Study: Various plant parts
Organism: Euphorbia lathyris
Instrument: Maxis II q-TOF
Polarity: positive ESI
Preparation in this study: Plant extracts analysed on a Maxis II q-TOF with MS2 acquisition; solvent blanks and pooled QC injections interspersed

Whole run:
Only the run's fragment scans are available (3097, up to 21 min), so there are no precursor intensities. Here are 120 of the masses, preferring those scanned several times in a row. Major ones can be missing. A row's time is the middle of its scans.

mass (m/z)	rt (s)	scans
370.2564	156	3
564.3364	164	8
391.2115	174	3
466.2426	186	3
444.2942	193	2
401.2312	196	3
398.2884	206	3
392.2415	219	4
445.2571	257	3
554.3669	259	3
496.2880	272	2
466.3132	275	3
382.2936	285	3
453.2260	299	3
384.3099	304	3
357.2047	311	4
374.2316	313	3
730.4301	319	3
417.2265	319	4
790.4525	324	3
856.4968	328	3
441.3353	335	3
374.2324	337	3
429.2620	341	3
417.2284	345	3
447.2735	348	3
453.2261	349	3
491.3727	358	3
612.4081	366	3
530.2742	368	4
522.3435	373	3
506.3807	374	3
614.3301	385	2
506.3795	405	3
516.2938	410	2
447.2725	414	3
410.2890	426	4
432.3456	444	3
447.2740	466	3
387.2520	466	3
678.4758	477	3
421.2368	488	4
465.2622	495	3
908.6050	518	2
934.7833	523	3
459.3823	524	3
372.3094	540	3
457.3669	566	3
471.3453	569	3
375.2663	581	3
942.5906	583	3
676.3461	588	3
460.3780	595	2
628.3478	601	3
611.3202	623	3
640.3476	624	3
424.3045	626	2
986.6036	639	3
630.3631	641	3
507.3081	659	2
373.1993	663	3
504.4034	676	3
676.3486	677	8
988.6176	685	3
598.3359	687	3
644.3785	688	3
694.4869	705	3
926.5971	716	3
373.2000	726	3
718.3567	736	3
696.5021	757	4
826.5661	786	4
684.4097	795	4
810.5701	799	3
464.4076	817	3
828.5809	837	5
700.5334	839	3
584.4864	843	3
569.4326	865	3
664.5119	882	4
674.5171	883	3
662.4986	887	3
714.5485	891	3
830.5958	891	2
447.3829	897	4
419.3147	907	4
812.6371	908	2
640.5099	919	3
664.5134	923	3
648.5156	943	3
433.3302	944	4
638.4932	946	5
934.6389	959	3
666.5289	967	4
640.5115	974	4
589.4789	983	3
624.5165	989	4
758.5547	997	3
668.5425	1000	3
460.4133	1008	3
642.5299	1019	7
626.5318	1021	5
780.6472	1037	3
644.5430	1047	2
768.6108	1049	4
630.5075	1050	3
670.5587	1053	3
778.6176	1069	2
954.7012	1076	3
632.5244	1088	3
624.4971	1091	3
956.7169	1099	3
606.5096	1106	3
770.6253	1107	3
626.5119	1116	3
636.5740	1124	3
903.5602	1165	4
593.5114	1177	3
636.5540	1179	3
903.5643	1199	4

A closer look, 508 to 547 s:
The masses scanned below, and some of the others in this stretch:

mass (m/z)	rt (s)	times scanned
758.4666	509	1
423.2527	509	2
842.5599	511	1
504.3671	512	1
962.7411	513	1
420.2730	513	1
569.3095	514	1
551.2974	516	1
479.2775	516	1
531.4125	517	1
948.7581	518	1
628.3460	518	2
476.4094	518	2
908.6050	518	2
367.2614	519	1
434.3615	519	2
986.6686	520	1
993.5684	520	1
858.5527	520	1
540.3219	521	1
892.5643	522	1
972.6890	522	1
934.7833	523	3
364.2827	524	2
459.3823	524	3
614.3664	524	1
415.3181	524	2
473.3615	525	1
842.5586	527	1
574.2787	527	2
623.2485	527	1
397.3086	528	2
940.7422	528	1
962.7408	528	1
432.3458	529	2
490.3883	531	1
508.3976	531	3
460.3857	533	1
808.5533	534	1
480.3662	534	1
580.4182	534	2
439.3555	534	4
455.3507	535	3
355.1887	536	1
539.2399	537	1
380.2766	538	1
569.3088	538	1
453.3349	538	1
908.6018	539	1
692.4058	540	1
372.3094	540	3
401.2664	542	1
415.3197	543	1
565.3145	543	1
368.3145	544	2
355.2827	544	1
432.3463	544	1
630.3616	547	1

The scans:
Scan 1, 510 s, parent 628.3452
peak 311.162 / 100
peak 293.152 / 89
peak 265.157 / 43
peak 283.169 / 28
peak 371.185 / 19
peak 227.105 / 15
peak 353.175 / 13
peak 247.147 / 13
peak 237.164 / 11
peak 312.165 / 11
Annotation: Ion C35H50NO9+, likely [M+NH4]+ of C35H46O9; structure open. Estimated probability 0.96. Class: Prenol lipids.
Peak assignments: 227.105: C15H15O2+ | 237.164: C18H21+ | 247.147: C19H19+ | 265.157: C19H21O+ | 283.169: C19H23O2+ | 293.152: C20H21O2+ | 311.162: C20H23O3+ | 353.175: C22H25O4+ | 371.185: C22H27O5+

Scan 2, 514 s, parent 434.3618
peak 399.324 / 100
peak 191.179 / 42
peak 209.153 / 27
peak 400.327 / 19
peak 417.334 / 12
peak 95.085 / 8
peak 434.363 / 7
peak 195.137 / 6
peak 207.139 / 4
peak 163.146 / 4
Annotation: Ion C27H48NO3+, likely [M+NH4]+ of C27H44O3; structure open. Estimated probability 0.99.
Peak assignments: 95.085: C7H11+ | 191.179: C14H23+ | 195.137: C12H19O2+ | 209.153: C13H21O2+ | 399.324: C27H43O2+ | 417.334: C27H45O3+ | 434.363: C27H48NO3+ precursor

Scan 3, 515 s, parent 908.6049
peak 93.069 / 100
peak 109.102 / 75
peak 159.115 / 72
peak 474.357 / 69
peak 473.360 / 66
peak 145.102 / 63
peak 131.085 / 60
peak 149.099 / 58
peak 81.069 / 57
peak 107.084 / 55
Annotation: Low-mass fragments fit 159.115 C12H15+, 131.085 C10H11+, 93.069 C7H9+, 81.069 C6H9+.

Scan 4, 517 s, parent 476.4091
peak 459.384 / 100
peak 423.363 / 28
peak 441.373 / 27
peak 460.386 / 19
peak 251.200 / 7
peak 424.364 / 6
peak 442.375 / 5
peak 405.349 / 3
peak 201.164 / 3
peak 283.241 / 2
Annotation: Tentative composition C30H54NO3+. A better scan would help confirm this.

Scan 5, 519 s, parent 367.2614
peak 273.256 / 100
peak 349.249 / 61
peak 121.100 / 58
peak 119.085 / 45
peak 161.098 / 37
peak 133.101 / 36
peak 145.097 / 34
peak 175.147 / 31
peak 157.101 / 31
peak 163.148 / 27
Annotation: Precursor ion composition C25H35O2+; no structure assigned.
Peak assignments: 119.085: C9H11+ | 157.101: C12H13+ | 163.148: C12H19+ | 175.147: C13H19+ | 349.249: C25H33O+

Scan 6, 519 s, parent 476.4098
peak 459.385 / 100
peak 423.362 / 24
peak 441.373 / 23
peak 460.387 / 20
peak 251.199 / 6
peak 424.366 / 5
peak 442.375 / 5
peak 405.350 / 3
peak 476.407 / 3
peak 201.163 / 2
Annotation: Ion C30H54NO3+, likely [M+NH4]+ of C30H50O3; structure open.

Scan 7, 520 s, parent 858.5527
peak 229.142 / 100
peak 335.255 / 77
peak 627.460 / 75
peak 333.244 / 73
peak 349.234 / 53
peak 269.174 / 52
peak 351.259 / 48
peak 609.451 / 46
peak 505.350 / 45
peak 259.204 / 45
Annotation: No confident match or formula.

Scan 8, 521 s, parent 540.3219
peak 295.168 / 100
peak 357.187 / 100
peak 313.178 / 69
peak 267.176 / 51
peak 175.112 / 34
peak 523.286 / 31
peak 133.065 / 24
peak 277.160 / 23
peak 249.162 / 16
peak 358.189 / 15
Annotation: Unknown.

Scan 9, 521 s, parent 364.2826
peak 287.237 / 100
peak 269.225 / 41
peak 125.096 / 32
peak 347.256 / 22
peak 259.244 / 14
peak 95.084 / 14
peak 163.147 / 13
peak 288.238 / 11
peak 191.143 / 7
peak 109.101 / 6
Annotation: Ion C22H38NO3+, likely [M+NH4]+ of C22H34O3; structure open. Estimated probability 0.96.
Peak assignments: 95.084: C7H11+ | 109.101: C8H13+ | 125.096: C8H13O+ | 163.147: C12H19+ | 269.225: C20H29+ | 287.237: C20H31O+ | 347.256: C22H35O3+

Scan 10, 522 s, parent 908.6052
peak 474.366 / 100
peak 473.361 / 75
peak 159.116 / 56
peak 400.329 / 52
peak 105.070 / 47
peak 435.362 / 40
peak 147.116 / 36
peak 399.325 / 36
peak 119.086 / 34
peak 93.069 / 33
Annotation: Tentative composition C50H86NO13+. Estimated probability 0.79.
Peak assignments: 93.069: C7H9+ | 105.070: C8H9+ | 119.086: C9H11+ | 147.116: C11H15+ | 159.116: C12H15+ | 399.325: C27H43O2+ | 400.329: C27H44O2+• | 435.362: C31H47O+ | 473.361: C30H49O4+ | 474.366: C30H50O4+•

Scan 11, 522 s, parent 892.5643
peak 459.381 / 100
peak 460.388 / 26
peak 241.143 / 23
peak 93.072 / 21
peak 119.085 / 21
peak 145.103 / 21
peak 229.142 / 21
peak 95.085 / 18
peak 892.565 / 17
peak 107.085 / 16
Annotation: Low-mass fragments fit 119.085 C9H11+, 107.085 C8H11+, 95.085 C7H11+.

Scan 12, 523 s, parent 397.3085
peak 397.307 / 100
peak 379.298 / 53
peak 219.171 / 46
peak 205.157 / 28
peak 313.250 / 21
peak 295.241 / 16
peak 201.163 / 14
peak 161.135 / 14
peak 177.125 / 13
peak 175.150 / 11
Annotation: Tentative composition C27H41O2+. A better scan would help confirm this.

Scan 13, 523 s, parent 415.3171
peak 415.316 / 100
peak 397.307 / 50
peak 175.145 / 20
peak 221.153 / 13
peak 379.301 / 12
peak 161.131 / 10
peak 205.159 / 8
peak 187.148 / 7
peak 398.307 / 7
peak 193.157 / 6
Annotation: Ion C27H43O3+, likely [M+H]+ of C27H42O3; structure open. Estimated probability 0.84.
Peak assignments: 187.148: C14H19+ | 193.157: C13H21O+ | 221.153: C14H21O2+ | 397.307: C27H41O2+ | 415.316: C27H43O3+ precursor

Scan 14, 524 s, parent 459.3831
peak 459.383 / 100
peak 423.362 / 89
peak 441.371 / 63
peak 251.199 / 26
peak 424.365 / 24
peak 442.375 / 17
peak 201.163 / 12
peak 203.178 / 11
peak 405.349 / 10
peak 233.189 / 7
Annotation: Ion formula C30H51O3+; adduct and structure open. Estimated probability 1.00.
Peak assignments: 201.163: C15H21+ | 203.178: C15H23+ | 233.189: C16H25O+ | 251.199: C16H27O2+ | 405.349: C30H45+ | 423.362: C30H47O+ | 441.371: C30H49O2+ | 459.383: C30H51O3+ precursor

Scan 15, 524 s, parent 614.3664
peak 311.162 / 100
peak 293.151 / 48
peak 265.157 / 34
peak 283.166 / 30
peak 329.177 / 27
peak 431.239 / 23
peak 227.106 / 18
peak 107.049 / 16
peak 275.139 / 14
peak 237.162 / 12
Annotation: Tentative composition C35H52NO8+. Estimated probability 0.78.
Peak assignments: 107.049: C7H7O+ | 227.106: C15H15O2+ | 237.162: C18H21+ | 265.157: C19H21O+ | 283.166: C19H23O2+ | 293.151: C20H21O2+ | 311.162: C20H23O3+ | 329.177: C23H23NO+• | 431.239: C25H35O6+

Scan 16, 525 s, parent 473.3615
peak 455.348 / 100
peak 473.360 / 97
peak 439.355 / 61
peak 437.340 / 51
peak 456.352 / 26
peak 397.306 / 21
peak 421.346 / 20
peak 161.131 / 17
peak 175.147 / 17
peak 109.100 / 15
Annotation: Ion formula C30H49O4+; adduct and structure open. Estimated probability 1.00.
Peak assignments: 109.100: C8H13+ | 175.147: C13H19+ | 397.306: C27H41O2+ | 437.340: C30H45O2+ | 455.348: C30H47O3+ | 473.360: C30H49O4+ precursor

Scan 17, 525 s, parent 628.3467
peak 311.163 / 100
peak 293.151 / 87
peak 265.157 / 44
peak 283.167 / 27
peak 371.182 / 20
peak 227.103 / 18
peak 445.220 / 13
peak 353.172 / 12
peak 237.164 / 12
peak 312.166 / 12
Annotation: Ion C35H50NO9+, likely [M+NH4]+ of C35H46O9; structure open. Estimated probability 0.96. Class: Prenol lipids.
Peak assignments: 237.164: C18H21+ | 265.157: C19H21O+ | 283.167: C19H23O2+ | 293.151: C20H21O2+ | 311.163: C20H23O3+ | 353.172: C22H25O4+ | 371.182: C22H27O5+ | 445.220: C25H33O7+

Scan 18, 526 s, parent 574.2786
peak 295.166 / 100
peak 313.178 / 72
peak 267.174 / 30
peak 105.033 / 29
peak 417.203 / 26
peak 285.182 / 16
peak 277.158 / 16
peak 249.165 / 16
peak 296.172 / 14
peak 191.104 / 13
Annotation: [M+NH4]+ of C34H36O7; a weak lead is Ingenol 3,20-dibenzoate, CC1=CC23C(=O)C(C=C(COC(=O)c4ccccc4)C(O)C2(O)C1OC(=O)c1ccccc1)C1C(CC3C)C1(C)C or something close to it. Estimated probability 0.50. Class: Prenol lipids.
Structure candidates for C34H36O7 [M+NH4]+, most likely first: Ingenol 3,20-dibenzoate, CC1=CC23C(=O)C(C=C(COC(=O)c4ccccc4)C(O)C2(O)C1OC(=O)c1ccccc1)C1C(CC3C)C1(C)C: 0.11 | other: 0.89
Peak assignments: 105.033: C7H5O+ | 191.104: C12H15O2+ | 267.174: C19H23O+ | 277.158: C20H21O+ | 285.182: C19H25O2+ | 295.166: C20H23O2+ | 313.178: C20H25O3+ | 417.203: C27H29O4+

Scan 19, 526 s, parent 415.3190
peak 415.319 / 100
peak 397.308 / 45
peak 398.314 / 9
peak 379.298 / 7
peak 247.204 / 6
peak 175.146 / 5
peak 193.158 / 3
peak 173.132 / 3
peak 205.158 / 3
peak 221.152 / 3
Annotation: Ion formula C27H43O3+; adduct and structure open. Estimated probability 1.00.
Peak assignments: 173.132: C13H17+ | 193.158: C13H21O+ | 205.158: C14H21O+ | 221.152: C14H21O2+ | 247.204: C17H27O+ | 379.298: C27H39O+ | 397.308: C27H41O2+ | 415.319: C27H43O3+ precursor

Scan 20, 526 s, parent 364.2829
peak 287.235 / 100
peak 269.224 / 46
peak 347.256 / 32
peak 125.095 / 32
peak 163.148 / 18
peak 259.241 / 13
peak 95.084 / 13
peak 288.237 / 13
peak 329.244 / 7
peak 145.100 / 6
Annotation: Ion formula C22H38NO3+; adduct and structure open. Estimated probability 1.00.
Peak assignments: 95.084: C7H11+ | 125.095: C8H13O+ | 145.100: C11H13+ | 163.148: C12H19+ | 259.241: C19H31+ | 269.224: C20H29+ | 287.235: C20H31O+ | 329.244: C22H33O2+ | 347.256: C22H35O3+

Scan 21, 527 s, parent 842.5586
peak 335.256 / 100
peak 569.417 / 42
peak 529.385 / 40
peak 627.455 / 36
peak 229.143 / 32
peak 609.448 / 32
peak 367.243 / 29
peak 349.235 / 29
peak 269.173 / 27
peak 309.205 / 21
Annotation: Not annotated.

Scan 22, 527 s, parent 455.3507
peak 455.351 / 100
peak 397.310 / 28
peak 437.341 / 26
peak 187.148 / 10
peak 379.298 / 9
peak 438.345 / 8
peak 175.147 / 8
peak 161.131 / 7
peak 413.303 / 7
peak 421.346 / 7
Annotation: Ion formula C30H47O3+; adduct and structure open. Estimated probability 1.00.
Peak assignments: 175.147: C13H19+ | 187.148: C14H19+ | 379.298: C27H39O+ | 397.310: C27H41O2+ | 413.303: C27H41O3+ | 437.341: C30H45O2+ | 455.351: C30H47O3+ precursor

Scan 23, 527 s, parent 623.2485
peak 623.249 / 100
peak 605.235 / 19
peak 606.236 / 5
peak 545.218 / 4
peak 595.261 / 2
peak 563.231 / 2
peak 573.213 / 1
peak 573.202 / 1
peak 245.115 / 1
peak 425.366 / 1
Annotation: Mass differences fit H2O to 605.235. Tentative formulas, best first: C38H36N2NaO5+ 0.21.

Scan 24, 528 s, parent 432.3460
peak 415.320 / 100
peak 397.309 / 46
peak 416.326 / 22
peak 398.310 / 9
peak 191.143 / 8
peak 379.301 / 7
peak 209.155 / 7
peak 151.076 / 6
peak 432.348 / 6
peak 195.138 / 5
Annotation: Comes out with scan 13, and together they fit one molecule, C27H42O3, as [M+H]+ there and [M+NH4]+ here. That would make the ion C27H46NO3+.
Peak assignments: 191.143: C13H19O+ | 397.309: C27H41O2+ | 415.320: C27H43O3+ | 432.348: C27H46NO3+ precursor

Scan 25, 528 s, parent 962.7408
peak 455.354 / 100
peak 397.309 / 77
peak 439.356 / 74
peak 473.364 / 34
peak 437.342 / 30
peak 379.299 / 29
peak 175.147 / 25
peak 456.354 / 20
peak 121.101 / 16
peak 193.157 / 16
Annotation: No annotation.

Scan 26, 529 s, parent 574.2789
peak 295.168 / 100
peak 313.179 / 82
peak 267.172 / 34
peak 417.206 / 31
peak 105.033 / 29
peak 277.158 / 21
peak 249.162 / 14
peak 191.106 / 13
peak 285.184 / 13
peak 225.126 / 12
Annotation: [M+NH4]+ of C34H36O7; a weak lead is Ingenol 3,20-dibenzoate, CC1=CC23C(=O)C(C=C(COC(=O)c4ccccc4)C(O)C2(O)C1OC(=O)c1ccccc1)C1C(CC3C)C1(C)C or something close to it. Estimated probability 0.50. Class: Prenol lipids.
Structure candidates for C34H36O7 [M+NH4]+, most likely first: Ingenol 3,20-dibenzoate, CC1=CC23C(=O)C(C=C(COC(=O)c4ccccc4)C(O)C2(O)C1OC(=O)c1ccccc1)C1C(CC3C)C1(C)C: 0.11 | other: 0.89
Peak assignments: 105.033: C7H5O+ | 191.106: C12H15O2+ | 225.126: C16H17O+ | 249.162: C19H21+ | 267.172: C19H23O+ | 277.158: C20H21O+ | 285.184: C19H25O2+ | 295.168: C20H23O2+ | 313.179: C20H25O3+ | 417.206: C27H29O4+

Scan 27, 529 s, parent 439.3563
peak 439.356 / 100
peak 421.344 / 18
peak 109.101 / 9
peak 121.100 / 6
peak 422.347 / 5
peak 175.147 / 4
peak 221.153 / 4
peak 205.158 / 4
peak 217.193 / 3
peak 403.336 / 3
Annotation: Ion formula C30H47O2+; adduct and structure open. Estimated probability 0.98.
Peak assignments: 109.101: C8H13+ | 175.147: C13H19+ | 205.158: C14H21O+ | 217.193: C16H25+ | 221.153: C14H21O2+ | 403.336: C30H43+ | 421.344: C30H45O+ | 439.356: C30H47O2+ precursor

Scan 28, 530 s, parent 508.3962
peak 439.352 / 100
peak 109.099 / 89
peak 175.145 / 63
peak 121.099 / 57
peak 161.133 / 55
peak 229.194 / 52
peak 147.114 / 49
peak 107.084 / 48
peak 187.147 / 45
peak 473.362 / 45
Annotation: Ion C30H54NO5+, likely [M+NH4]+ of C30H50O5; structure open. Some main peaks are unassigned, so the spectrum may be mixed.

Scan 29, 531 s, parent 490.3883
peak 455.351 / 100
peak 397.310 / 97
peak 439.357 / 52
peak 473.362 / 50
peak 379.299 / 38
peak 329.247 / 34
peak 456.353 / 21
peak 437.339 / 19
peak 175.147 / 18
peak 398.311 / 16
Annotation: Tentative composition C30H52NO4+. Estimated probability 0.75.
Peak assignments: 175.147: C13H19+ | 329.247: C22H33O2+ | 379.299: C27H39O+ | 397.310: C27H41O2+ | 437.339: C30H45O2+ | 455.351: C30H47O3+ | 473.362: C30H49O4+

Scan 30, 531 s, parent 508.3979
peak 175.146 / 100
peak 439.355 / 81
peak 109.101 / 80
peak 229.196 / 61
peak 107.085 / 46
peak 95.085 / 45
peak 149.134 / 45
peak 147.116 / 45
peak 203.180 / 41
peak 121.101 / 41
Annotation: Tentative composition C30H54NO5+. Estimated probability 0.80.
Peak assignments: 95.085: C7H11+ | 107.085: C8H11+ | 109.101: C8H13+ | 147.116: C11H15+ | 175.146: C13H19+ | 203.180: C15H23+

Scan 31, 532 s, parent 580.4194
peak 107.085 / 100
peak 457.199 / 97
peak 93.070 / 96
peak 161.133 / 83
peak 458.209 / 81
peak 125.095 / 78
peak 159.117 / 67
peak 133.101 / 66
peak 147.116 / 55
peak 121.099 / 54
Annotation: Tentative composition C33H58NO7+. Estimated probability 0.65.
Peak assignments: 93.070: C7H9+ | 107.085: C8H11+ | 125.095: C8H13O+ | 147.116: C11H15+ | 159.117: C12H15+

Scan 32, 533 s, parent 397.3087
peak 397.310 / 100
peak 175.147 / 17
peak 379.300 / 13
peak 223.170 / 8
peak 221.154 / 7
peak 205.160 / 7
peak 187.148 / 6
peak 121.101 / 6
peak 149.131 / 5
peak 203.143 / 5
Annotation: Elutes with scan 13, and together they fit one molecule, C27H42O3, as [M+H]+ there and [M+H-H2O]+ here. That would make the ion C27H41O2+.

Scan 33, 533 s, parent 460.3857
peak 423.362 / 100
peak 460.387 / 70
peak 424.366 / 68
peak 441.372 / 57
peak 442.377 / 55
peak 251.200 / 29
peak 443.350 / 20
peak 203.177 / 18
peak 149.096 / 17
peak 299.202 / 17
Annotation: Low-mass fragments fit 149.096 C10H13O+.

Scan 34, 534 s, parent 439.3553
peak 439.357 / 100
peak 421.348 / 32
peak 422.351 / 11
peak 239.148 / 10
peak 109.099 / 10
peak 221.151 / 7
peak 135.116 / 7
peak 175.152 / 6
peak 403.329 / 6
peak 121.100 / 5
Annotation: Ion formula C30H47O2+; adduct and structure open. A better scan would help confirm this.

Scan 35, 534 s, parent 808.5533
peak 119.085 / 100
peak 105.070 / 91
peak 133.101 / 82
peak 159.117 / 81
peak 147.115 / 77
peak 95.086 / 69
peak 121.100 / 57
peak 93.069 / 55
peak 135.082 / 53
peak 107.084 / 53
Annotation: Ion C45H78NO11+, likely [M+NH4]+ of C45H74O11; structure open. Estimated probability 1.00.
Structure candidates for C45H74O11 [M+NH4]+, most likely first: oligomycin A, CCC1C=CC=CCC(C)C(O)C(C)(O)C(=O)C(C)C(O)C(C)C(=O)C(C)C(O)C(C)C=CC(=O)OC2C(C)C(CC1)OC1(CCC(C)C(CC(C)O)O1)C2C: 0.16 | other: 0.84
Peak assignments: 93.069: C7H9+ | 105.070: C8H9+ | 119.085: C9H11+ | 147.115: C11H15+ | 159.117: C12H15+

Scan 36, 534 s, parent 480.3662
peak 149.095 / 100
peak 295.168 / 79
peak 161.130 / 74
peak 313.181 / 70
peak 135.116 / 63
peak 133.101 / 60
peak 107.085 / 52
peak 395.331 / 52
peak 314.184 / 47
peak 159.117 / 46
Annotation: Tentative composition C28H50NO5+. A better scan would help confirm this.

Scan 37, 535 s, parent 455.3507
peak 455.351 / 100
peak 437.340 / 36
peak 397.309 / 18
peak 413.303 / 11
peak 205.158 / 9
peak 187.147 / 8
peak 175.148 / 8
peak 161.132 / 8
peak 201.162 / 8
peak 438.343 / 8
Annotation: Ion formula C30H47O3+; adduct and structure open. Estimated probability 1.00.
Peak assignments: 175.148: C13H19+ | 187.147: C14H19+ | 201.162: C15H21+ | 205.158: C14H21O+ | 397.309: C27H41O2+ | 413.303: C27H41O3+ | 437.340: C30H45O2+ | 455.351: C30H47O3+ precursor

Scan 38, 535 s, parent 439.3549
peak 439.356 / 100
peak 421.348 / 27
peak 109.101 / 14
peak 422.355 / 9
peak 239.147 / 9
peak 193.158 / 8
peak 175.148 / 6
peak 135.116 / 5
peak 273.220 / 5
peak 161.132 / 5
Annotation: Ion formula C30H47O2+; adduct and structure open.

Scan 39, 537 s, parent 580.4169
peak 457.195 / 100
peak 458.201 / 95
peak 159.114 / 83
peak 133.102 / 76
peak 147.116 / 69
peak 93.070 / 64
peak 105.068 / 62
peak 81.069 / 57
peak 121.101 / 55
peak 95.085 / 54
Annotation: Low-mass fragments fit 147.116 C11H15+, 95.085 C7H11+, 93.070 C7H9+, 81.069 C6H9+.

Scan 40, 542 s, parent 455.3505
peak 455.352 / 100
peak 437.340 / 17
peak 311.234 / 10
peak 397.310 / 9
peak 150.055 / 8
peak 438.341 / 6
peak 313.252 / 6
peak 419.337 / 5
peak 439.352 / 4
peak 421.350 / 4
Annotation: Ion formula C30H47O3+; adduct and structure open. Estimated probability 0.98.
Peak assignments: 311.234: C22H31O+ | 313.252: C22H33O+ | 397.310: C27H41O2+ | 437.340: C30H45O2+ | 455.352: C30H47O3+ precursor

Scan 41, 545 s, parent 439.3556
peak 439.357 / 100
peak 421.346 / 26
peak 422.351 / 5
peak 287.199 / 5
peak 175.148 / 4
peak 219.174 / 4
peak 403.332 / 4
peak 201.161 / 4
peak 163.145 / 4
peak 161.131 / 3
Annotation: Ion formula C30H47O2+; adduct and structure open. Estimated probability 0.99.
Peak assignments: 219.174: C15H23O+ | 287.199: C19H27O2+ | 403.332: C30H43+ | 421.346: C30H45O+ | 439.357: C30H47O2+ precursor

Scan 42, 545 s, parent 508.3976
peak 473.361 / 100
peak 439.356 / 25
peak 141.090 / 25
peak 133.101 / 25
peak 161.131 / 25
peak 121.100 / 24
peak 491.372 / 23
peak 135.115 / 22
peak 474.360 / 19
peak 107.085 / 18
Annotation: Ion C30H54NO5+, likely [M+NH4]+ of C30H50O5; structure open. Estimated probability 0.96.
Peak assignments: 107.085: C8H11+ | 141.090: C8H13O2+ | 473.361: C30H49O4+ | 491.372: C30H51O5+

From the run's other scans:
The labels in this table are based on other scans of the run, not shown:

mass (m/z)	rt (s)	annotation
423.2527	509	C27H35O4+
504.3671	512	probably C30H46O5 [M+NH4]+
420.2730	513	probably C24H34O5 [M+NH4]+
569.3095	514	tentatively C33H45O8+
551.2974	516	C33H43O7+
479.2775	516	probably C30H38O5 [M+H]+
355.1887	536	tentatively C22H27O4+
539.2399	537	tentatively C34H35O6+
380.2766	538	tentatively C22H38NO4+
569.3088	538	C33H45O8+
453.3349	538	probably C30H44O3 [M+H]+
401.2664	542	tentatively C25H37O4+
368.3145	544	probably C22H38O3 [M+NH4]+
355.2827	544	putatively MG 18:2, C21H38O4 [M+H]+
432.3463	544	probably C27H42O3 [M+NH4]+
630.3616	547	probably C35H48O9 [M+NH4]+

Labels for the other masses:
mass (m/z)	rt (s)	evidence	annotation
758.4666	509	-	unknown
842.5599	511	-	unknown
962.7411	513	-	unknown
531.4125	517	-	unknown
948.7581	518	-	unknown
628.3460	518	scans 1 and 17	probably C35H46O9 [M+NH4]+
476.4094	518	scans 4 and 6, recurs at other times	probably C30H50O3 [M+NH4]+ (perhaps background, or a peak's tail)
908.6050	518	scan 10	tentatively C50H86NO13+
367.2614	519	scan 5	C25H35O2+
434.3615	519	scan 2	probably C27H44O3 [M+NH4]+
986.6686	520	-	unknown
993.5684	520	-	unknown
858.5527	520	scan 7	unknown
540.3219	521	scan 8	unknown
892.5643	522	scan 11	unknown
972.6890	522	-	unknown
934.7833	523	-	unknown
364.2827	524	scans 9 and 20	probably C22H34O3 [M+NH4]+
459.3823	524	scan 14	C30H51O3+
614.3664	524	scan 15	tentatively C35H52NO8+
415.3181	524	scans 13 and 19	probably C27H42O3 [M+H]+
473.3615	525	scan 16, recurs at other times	C30H49O4+ (perhaps background, or a peak's tail)
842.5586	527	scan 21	unknown
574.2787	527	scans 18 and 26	tentatively Ingenol 3,20-dibenzoate or an isomer, C34H36O7 [M+NH4]+
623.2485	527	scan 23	unknown
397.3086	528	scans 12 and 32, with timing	probably [M+H-H2O]+ of the molecule that gives 415.3181 (C27H42O3)
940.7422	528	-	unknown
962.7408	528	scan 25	unknown
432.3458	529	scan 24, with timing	probably [M+NH4]+ of the molecule that gives 415.3181 (C27H42O3)
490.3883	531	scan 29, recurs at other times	tentatively C30H52NO4+ (perhaps background, or a peak's tail)
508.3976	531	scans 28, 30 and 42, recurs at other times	probably C30H50O5 [M+NH4]+ (the spectrum may be mixed) (perhaps background, or a peak's tail)
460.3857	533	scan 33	unknown
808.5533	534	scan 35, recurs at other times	probably C45H74O11 [M+NH4]+ (perhaps background, or a peak's tail)
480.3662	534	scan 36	tentatively C28H50NO5+
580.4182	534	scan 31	tentatively C33H58NO7+
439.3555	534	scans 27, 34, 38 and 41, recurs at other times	C30H47O2+ (perhaps background, or a peak's tail)
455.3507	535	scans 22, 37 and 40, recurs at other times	C30H47O3+ (perhaps background, or a peak's tail)
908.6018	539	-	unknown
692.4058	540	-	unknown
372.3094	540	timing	probably [M+NH4]+ of the molecule that gives 355.2827 (putatively MG 18:2)
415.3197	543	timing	probably [M+H]+ of the molecule that gives 432.3463 (C27H42O3)
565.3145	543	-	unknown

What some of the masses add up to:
- At 524 s, 3 masses probably come from one molecule, C27H42O3: 415.3181 [M+H]+, 432.3458 [M+NH4]+ and 397.3086 [M+H-H2O]+.
- At 544 s, 2 masses probably come from one molecule, putatively MG 18:2 (C21H38O4): 355.2827 [M+H]+ and 372.3094 [M+NH4]+.
- At 544 s, 2 masses probably come from one molecule, C27H42O3: 432.3463 [M+NH4]+ and 415.3197 [M+H]+.